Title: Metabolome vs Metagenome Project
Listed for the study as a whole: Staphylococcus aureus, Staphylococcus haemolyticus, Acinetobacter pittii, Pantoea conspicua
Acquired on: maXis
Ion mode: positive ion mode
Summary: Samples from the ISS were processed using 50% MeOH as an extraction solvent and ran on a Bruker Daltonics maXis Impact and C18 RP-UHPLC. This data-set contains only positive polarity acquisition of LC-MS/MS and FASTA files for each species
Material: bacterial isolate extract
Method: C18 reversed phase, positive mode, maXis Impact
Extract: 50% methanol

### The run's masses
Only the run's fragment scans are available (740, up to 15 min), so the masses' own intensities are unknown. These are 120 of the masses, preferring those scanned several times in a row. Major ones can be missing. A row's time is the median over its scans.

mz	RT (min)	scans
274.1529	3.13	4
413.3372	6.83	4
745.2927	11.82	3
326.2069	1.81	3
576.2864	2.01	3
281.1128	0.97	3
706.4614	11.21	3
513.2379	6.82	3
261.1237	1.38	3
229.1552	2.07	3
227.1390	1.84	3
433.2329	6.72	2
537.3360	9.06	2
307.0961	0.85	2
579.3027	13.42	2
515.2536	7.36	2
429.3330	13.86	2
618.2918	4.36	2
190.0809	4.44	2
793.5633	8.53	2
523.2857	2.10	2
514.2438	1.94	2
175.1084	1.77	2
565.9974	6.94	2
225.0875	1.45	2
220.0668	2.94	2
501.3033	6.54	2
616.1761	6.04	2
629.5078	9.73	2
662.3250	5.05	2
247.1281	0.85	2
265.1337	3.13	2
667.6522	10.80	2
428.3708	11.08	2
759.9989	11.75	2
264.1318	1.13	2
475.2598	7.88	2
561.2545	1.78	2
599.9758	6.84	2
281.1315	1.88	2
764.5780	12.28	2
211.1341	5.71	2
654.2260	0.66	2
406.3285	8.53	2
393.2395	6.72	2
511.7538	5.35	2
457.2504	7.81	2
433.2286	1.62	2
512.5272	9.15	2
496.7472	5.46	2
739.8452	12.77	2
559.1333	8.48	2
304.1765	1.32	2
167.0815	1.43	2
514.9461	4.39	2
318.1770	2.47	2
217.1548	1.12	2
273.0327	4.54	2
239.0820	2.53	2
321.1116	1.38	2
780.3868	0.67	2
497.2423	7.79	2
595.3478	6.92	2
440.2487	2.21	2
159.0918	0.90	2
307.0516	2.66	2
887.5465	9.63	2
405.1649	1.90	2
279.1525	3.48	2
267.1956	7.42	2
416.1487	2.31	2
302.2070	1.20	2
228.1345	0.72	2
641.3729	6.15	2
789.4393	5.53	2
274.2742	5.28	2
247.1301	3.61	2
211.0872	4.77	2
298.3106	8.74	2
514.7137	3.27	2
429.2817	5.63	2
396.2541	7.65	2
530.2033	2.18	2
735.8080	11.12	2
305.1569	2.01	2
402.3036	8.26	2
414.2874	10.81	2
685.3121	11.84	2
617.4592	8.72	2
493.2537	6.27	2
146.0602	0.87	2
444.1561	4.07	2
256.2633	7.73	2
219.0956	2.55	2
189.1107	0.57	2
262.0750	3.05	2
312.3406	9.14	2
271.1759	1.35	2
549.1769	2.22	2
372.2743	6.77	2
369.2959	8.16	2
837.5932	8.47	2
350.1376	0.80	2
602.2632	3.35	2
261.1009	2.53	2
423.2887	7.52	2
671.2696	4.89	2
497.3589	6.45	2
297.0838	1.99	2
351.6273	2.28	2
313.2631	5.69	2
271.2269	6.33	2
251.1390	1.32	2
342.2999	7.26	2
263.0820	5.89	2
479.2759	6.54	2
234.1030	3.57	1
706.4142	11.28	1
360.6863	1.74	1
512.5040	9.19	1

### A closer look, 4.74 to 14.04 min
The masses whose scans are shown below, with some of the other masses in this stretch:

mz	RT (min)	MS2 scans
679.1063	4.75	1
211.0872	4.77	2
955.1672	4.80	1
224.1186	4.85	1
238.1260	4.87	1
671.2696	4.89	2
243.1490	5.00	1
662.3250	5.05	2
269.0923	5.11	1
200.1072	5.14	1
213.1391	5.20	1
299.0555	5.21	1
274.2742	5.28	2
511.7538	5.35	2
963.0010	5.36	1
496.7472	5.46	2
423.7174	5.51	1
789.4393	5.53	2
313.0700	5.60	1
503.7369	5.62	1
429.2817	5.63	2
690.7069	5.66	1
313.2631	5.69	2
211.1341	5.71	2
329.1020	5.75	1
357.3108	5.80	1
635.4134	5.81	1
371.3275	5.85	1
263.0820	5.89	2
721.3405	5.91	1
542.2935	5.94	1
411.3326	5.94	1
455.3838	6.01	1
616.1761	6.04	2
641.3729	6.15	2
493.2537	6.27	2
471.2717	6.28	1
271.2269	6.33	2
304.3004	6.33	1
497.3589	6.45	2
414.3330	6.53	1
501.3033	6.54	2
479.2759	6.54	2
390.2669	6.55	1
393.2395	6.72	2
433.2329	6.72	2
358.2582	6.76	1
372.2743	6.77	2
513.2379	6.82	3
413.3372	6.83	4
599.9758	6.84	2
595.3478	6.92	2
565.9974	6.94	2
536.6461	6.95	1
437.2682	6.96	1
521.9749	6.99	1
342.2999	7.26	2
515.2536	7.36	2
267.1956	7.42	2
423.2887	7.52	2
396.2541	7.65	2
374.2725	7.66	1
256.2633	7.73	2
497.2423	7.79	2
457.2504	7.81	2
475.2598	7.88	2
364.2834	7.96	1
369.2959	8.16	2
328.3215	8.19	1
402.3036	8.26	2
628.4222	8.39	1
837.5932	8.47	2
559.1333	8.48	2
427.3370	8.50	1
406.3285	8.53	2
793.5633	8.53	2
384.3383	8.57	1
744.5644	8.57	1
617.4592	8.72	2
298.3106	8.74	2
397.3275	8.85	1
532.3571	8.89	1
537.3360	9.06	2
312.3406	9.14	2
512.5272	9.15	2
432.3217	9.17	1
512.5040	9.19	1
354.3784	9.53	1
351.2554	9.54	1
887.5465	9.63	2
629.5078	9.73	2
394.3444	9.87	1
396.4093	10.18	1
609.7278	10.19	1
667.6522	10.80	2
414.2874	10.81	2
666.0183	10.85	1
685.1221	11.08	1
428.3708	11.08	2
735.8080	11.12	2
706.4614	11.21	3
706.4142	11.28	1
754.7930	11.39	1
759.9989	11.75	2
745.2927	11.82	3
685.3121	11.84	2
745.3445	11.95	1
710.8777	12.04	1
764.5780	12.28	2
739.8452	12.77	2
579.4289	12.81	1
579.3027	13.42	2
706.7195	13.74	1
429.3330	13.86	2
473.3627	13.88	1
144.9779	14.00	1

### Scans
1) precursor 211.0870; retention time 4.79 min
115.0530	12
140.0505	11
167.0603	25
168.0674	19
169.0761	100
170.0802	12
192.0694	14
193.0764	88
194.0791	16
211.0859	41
1-acetyl beta carboline, CC(=O)c1nccc2c1[nH]c1ccccc12; C13H10N2O, [M+H]+. No standard was run. (p = 0.92). Class: Harmala alkaloids.
Structure candidates for C13H10N2O [M+H]+, most likely first:
- 1-acetyl beta carboline, CC(=O)c1nccc2c1[nH]c1ccccc12 (0.92)
- none of these (0.08)

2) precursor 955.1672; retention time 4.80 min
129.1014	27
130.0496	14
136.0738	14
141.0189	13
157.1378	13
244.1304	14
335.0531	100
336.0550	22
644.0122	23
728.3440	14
Small ions: 141.0189 C6H5O4+, 130.0496 C5H8NO3+.

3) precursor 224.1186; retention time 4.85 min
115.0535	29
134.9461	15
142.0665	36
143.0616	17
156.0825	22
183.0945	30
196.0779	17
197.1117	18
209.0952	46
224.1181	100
Ion formula probably C14H14N3+. Much of the strong signal is not assigned to this ion.

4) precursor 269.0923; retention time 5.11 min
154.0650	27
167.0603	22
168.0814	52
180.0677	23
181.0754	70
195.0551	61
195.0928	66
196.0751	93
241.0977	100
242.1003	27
Ion C15H13N2O3+, likely [M+H]+ of C15H12N2O3; structure open. (p = 0.77)

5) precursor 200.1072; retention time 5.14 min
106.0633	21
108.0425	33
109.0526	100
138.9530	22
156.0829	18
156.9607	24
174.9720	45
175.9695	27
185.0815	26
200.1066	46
Ion C13H14NO+, likely [M+H]+ of C13H13NO; structure open. Much of the strong signal is not assigned to this ion.

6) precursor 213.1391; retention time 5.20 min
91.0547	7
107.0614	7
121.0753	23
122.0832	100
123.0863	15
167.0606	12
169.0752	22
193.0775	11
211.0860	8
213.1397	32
Ion C14H17N2+, likely [M+H]+ of C14H16N2; structure open. (p = 0.92)

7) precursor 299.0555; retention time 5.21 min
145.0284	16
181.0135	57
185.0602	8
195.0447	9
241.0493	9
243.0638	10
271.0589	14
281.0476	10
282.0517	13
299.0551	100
Ion C16H11O6+, likely [M+H]+ of C16H10O6; structure open. (p = 0.98).
Structure candidates for C16H10O6 [M+H]+, most likely first:
- Irisone B, O=c1c(-c2ccccc2O)coc2cc3c(c(O)c12)OCO3 (0.14)
- none of these (0.86)

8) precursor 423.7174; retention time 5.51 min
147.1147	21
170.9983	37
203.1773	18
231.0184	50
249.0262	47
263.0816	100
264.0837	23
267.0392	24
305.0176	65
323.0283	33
No annotation.

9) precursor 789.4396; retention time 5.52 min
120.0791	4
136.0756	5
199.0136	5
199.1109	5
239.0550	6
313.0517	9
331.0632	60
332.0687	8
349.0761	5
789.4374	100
The ion is C41H66NaO13+. (p = 0.95)

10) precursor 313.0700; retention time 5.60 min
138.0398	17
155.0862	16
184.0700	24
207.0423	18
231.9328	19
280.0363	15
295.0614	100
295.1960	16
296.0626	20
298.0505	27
Ion formula probably C17H13O6+. Much of the strong signal is not assigned to this ion.

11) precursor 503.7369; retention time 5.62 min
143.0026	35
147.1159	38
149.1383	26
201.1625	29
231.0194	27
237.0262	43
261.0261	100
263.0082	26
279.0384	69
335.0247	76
Small ions: 147.1159 C11H15+.

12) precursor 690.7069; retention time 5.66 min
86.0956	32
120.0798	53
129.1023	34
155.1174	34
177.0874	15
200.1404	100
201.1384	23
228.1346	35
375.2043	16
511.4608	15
Small ions: 129.1023 C6H13N2O+, 120.0798 C8H10N+, 86.0956 C5H12N+.

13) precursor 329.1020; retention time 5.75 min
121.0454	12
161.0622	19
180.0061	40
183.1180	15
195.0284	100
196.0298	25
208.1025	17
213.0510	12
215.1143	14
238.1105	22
Ion C18H17O6+, likely [M+H]+ of C18H16O6; structure open.

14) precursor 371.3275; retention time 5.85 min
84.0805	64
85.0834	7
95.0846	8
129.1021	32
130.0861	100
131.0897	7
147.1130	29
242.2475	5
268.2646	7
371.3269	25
[M+H]+ of C21H42N2O3; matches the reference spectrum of C(C)CCCCCCCCCCCCC(=O)NC(CCCCN)C(=O)O. Chain, branch and double-bond positions are not determined.

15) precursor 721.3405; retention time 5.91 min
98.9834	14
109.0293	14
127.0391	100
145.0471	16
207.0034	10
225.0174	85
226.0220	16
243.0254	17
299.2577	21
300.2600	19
Ion formula probably C35H54NaO14+. (p = 0.90)

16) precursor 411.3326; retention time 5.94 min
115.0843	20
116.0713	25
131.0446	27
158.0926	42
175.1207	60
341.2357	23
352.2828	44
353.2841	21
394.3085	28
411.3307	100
Ion formula probably C22H43N4O3+. Much of the strong signal is not assigned to this ion.

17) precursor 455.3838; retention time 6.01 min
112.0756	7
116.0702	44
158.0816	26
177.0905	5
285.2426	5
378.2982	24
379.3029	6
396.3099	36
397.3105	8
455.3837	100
The ion is C26H51N2O4+. (p = 1.00) Class: Carboxylic acids and derivatives.

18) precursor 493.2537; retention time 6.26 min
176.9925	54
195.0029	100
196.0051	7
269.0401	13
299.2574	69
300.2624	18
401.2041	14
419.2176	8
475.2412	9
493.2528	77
[M+Na]+ of LPG 15:0, C21H43O9P. (p = 0.90)

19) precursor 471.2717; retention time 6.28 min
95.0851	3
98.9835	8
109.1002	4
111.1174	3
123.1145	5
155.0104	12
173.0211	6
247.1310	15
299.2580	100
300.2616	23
Comes out with scan 18, and together they fit one molecule, C21H43O9P, as [M+Na]+ there and [M+H]+ here. [M+H]+ of LPG 15:0, C21H43O9P. (p = 0.94)

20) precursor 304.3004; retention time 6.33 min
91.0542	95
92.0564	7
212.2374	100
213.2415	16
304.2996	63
[M]+ of C21H38N: Benzododecinium, CCCCCCCCCCCC[N+](C)(C)Cc1ccccc1, or an isomer much like it. (p = 0.97) Class: Benzene and substituted derivatives.

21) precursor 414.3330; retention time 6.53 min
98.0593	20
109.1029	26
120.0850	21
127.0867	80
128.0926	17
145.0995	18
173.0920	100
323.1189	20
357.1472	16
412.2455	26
Ion formula probably C22H44N3O4+.

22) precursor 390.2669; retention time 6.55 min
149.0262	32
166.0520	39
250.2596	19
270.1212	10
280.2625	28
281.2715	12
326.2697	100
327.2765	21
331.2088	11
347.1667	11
The ion is C20H40NO4S+. (p = 0.98) Class: Carboxylic acids and derivatives.

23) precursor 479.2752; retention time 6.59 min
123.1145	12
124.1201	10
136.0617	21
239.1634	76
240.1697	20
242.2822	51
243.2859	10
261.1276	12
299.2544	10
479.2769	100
Unknown.

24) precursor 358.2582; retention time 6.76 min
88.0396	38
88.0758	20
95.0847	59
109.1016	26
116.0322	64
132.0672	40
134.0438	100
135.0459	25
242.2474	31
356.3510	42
Ion C19H36NO5+, likely [M+H]+ of C19H35NO5; structure open. Much of the strong signal is not assigned to this ion.

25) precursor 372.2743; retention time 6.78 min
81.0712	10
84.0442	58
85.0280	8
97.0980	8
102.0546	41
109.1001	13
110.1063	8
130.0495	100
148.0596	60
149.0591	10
Ion C20H38NO5+, likely [M+H]+ of C20H37NO5; structure open. (p = 0.92). Class: Carboxylic acids and derivatives.
Structure candidates for C20H37NO5 [M+H]+, most likely first:
- 2-(pentadecanoylamino)pentanedioic acid, CCCCCCCCCCCCCCC(=O)NC(CCC(=O)O)C(=O)O (in silico) (0.10)
- none of these (0.90)

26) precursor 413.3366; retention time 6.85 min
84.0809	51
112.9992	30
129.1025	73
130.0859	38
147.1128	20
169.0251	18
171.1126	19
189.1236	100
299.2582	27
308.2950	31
Ion C23H45N2O4+, likely [M+H]+ of C23H44N2O4; structure open. (p = 0.97). Class: Carboxylic acids and derivatives.
Structure candidates for C23H44N2O4 [M+H]+, most likely first:
- CCCCCCCCCCCCCCC(=O)NCCCCC(NC(C)=O)C(=O)O (in silico) (0.13)
- none of these (0.87)

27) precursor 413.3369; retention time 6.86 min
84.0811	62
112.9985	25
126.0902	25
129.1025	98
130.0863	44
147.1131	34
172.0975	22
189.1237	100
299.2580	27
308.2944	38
Ion C23H45N2O4+, likely [M+H]+ of C23H44N2O4; structure open. (p = 0.98). Class: Carboxylic acids and derivatives.
Structure candidates for C23H44N2O4 [M+H]+, most likely first:
- CCCCCCCCCCCCCCC(=O)NCCCCC(NC(C)=O)C(=O)O (in silico) (0.13)
- none of these (0.87)

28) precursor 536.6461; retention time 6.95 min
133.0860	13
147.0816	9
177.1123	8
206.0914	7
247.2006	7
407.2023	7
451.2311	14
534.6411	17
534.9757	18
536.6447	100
Small ions: 133.0860 C6H13O3+.

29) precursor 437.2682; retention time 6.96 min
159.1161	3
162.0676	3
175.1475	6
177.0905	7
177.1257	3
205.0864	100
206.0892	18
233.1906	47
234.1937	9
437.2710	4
The ion is C28H37O4+. (p = 0.91)

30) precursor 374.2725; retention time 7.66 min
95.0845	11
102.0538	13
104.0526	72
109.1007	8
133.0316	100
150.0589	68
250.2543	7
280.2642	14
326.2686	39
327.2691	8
Ion C20H40NO3S+, likely [M+H]+ of C20H39NO3S; structure open. (p = 0.99) Class: Carboxylic acids and derivatives.

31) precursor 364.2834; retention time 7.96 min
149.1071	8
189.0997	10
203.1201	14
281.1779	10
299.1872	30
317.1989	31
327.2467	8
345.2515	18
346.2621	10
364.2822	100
Ion formula probably C20H39NNaO3+. This ion alone may not settle the call. Much of the strong signal is not assigned to this ion.

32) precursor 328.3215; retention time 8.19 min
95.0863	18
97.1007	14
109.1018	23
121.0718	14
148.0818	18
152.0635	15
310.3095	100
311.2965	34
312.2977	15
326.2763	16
The ion is C20H42NO2+. (p = 1.00)

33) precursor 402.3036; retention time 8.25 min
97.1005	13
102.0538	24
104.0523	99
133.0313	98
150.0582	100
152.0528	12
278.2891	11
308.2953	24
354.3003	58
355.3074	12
Ion C22H44NO3S+, likely [M+H]+ of C22H43NO3S; structure open. (p = 0.96) Class: Carboxylic acids and derivatives.

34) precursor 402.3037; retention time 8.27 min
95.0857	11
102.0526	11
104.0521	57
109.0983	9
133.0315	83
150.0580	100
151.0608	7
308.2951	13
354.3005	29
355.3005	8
Ion C22H44NO3S+, likely [M+H]+ of C22H43NO3S; structure open. (p = 0.97) Class: Carboxylic acids and derivatives.

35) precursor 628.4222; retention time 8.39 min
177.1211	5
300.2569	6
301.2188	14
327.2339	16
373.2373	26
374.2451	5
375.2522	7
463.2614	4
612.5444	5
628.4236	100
Unknown.

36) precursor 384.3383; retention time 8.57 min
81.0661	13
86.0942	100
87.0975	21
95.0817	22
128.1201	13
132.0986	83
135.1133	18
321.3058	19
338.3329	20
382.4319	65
Precursor loses CH2O2 to 338.3329.

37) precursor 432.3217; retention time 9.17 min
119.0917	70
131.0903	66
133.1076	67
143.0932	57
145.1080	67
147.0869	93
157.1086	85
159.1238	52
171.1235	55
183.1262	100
Small ions: 171.1235 C7H15N4O+, 145.1080 C5H13N4O+.

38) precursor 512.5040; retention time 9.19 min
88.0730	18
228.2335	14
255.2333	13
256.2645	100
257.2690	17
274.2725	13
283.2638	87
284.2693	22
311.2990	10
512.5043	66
The ion is C32H66NO3+. (p = 0.96) Class: Fatty Acyls.

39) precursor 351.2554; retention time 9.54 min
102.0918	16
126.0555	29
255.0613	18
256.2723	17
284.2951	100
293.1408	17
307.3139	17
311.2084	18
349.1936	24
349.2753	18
Small ions: 126.0555 C6H8NO2+, 102.0918 C5H12NO+.

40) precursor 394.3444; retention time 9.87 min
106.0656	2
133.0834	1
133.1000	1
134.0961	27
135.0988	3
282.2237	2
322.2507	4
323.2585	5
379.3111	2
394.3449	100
[M+H]+ of C28H43N; best candidate, uncertain: DODPA, CC(C)(C)CC(C)(C)c1ccc(Nc2ccc(C(C)(C)CC(C)(C)C)cc2)cc1. (p = 0.64). Class: Benzene and substituted derivatives. A better scan would help confirm this.
Structure candidates for C28H43N [M+H]+, most likely first:
- DODPA, CC(C)(C)CC(C)(C)c1ccc(Nc2ccc(C(C)(C)CC(C)(C)C)cc2)cc1 (0.64)
- CCCCCC(C)(C)c1ccc(Nc2ccc(C(C)(C)CCCCC)cc2)cc1 (0.11)
- CCC(C)(C)C(C)(C)c1ccc(Nc2ccc(C(C)(C)C(C)(C)CC)cc2)cc1 (0.04)
- none of these (0.21)

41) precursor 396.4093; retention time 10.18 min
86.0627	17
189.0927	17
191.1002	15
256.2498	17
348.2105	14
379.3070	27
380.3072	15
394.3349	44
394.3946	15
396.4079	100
Unassigned.

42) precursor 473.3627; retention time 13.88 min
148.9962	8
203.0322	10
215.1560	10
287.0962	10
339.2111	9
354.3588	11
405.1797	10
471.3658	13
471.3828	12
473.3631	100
Ion formula probably C30H49O4+.

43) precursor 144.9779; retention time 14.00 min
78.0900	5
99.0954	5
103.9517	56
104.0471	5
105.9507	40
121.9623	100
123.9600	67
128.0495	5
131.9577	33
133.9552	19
Likely inorganic or metal-containing ion. (p = 0.80)

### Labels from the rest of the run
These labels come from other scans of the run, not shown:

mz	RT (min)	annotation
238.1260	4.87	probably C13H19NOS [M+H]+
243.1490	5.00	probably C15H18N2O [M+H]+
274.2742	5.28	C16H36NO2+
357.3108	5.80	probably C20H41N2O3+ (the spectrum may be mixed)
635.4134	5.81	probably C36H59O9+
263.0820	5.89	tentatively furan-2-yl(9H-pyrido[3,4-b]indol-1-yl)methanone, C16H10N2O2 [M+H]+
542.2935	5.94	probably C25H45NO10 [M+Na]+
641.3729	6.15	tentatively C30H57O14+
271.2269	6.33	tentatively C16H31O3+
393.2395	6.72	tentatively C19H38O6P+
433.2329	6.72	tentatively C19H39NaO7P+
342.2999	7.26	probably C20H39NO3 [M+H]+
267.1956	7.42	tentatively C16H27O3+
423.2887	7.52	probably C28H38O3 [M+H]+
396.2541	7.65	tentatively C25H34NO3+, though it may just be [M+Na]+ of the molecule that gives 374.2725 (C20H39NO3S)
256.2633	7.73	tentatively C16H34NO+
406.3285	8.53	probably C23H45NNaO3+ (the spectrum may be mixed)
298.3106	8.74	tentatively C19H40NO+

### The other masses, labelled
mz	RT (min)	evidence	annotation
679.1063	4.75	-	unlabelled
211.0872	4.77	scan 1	1-acetyl beta carboline, C13H10N2O [M+H]+
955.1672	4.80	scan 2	unlabelled
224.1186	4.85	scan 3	tentatively C14H14N3+ (the spectrum may be mixed)
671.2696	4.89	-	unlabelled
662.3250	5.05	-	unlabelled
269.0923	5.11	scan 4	probably C15H12N2O3 [M+H]+
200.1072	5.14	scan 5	probably C13H13NO [M+H]+ (the spectrum may be mixed)
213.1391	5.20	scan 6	probably C14H16N2 [M+H]+
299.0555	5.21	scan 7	probably C16H10O6 [M+H]+
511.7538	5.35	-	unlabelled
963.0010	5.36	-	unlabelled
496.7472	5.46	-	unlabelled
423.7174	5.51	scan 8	unlabelled
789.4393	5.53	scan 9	C41H66NaO13+
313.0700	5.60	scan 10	tentatively C17H13O6+ (the spectrum may be mixed)
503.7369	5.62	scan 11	unlabelled
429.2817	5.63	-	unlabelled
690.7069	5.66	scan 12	unlabelled
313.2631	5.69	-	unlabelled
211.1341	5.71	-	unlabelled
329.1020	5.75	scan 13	probably C18H16O6 [M+H]+
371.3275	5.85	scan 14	putatively CCCCCCCCCCCCCCC(=O)NC(CCCCN)C(=O)O or an isomer, C21H42N2O3 [M+H]+
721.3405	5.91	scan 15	tentatively C35H54NaO14+
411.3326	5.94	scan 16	tentatively C22H43N4O3+ (the spectrum may be mixed)
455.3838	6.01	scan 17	C26H51N2O4+
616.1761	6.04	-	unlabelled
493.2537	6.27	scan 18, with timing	probably [M+Na]+ of the molecule that gives 471.2717 (LPG 15:0)
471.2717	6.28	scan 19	LPG 15:0, C21H43O9P [M+H]+
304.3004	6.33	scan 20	Benzododecinium or an isomer, C21H38N [M]+, usually a lab contaminant
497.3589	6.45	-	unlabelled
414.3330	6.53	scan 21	tentatively C22H44N3O4+
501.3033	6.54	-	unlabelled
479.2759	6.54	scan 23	unlabelled
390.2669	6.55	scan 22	C20H40NO4S+
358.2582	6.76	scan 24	probably C19H35NO5 [M+H]+ (the spectrum may be mixed)
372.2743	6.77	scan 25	probably C20H37NO5 [M+H]+
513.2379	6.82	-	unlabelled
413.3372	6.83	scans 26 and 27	probably C23H44N2O4 [M+H]+
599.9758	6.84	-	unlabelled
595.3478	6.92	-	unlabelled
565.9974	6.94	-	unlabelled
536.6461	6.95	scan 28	unlabelled
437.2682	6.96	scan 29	C28H37O4+
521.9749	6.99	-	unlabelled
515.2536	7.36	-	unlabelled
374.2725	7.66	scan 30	probably C20H39NO3S [M+H]+
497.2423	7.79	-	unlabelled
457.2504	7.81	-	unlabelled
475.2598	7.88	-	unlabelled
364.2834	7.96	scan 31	tentatively C20H39NNaO3+ (the spectrum may be mixed)
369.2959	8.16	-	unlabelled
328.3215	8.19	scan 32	C20H42NO2+
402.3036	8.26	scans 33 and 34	probably C22H43NO3S [M+H]+
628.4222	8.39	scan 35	unlabelled
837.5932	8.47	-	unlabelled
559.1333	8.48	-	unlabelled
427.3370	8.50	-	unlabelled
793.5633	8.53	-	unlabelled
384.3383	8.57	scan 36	unlabelled
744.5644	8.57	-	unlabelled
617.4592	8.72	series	probably a PEG-type polymer or detergent, one of a series 44.026 Da apart in neutral mass
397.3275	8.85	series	probably a PEG-type polymer or detergent, one of a series 44.026 Da apart in neutral mass
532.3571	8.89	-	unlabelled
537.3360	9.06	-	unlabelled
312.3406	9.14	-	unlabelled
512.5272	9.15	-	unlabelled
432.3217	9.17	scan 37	unlabelled
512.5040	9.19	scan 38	C32H66NO3+
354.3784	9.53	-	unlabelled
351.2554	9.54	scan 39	unlabelled
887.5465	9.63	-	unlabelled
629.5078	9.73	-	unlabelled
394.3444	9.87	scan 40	tentatively DODPA, C28H43N [M+H]+, usually a lab contaminant
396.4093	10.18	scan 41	unlabelled
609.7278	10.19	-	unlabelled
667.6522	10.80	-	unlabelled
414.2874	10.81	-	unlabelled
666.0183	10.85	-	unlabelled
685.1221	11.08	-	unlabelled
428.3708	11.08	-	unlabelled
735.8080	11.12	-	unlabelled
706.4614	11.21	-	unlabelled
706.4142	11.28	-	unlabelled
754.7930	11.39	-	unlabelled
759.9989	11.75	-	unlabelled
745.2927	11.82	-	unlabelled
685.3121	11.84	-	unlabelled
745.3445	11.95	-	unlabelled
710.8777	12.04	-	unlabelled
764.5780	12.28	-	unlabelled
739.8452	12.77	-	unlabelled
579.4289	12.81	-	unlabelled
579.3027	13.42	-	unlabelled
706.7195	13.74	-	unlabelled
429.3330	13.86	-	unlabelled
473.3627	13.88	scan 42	tentatively C30H49O4+
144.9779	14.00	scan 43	probably an inorganic or metal-containing ion

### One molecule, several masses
- At 6.28 min, 2 masses probably come from one molecule, LPG 15:0 (C21H43O9P): 471.2717 [M+H]+ and 493.2537 [M+Na]+.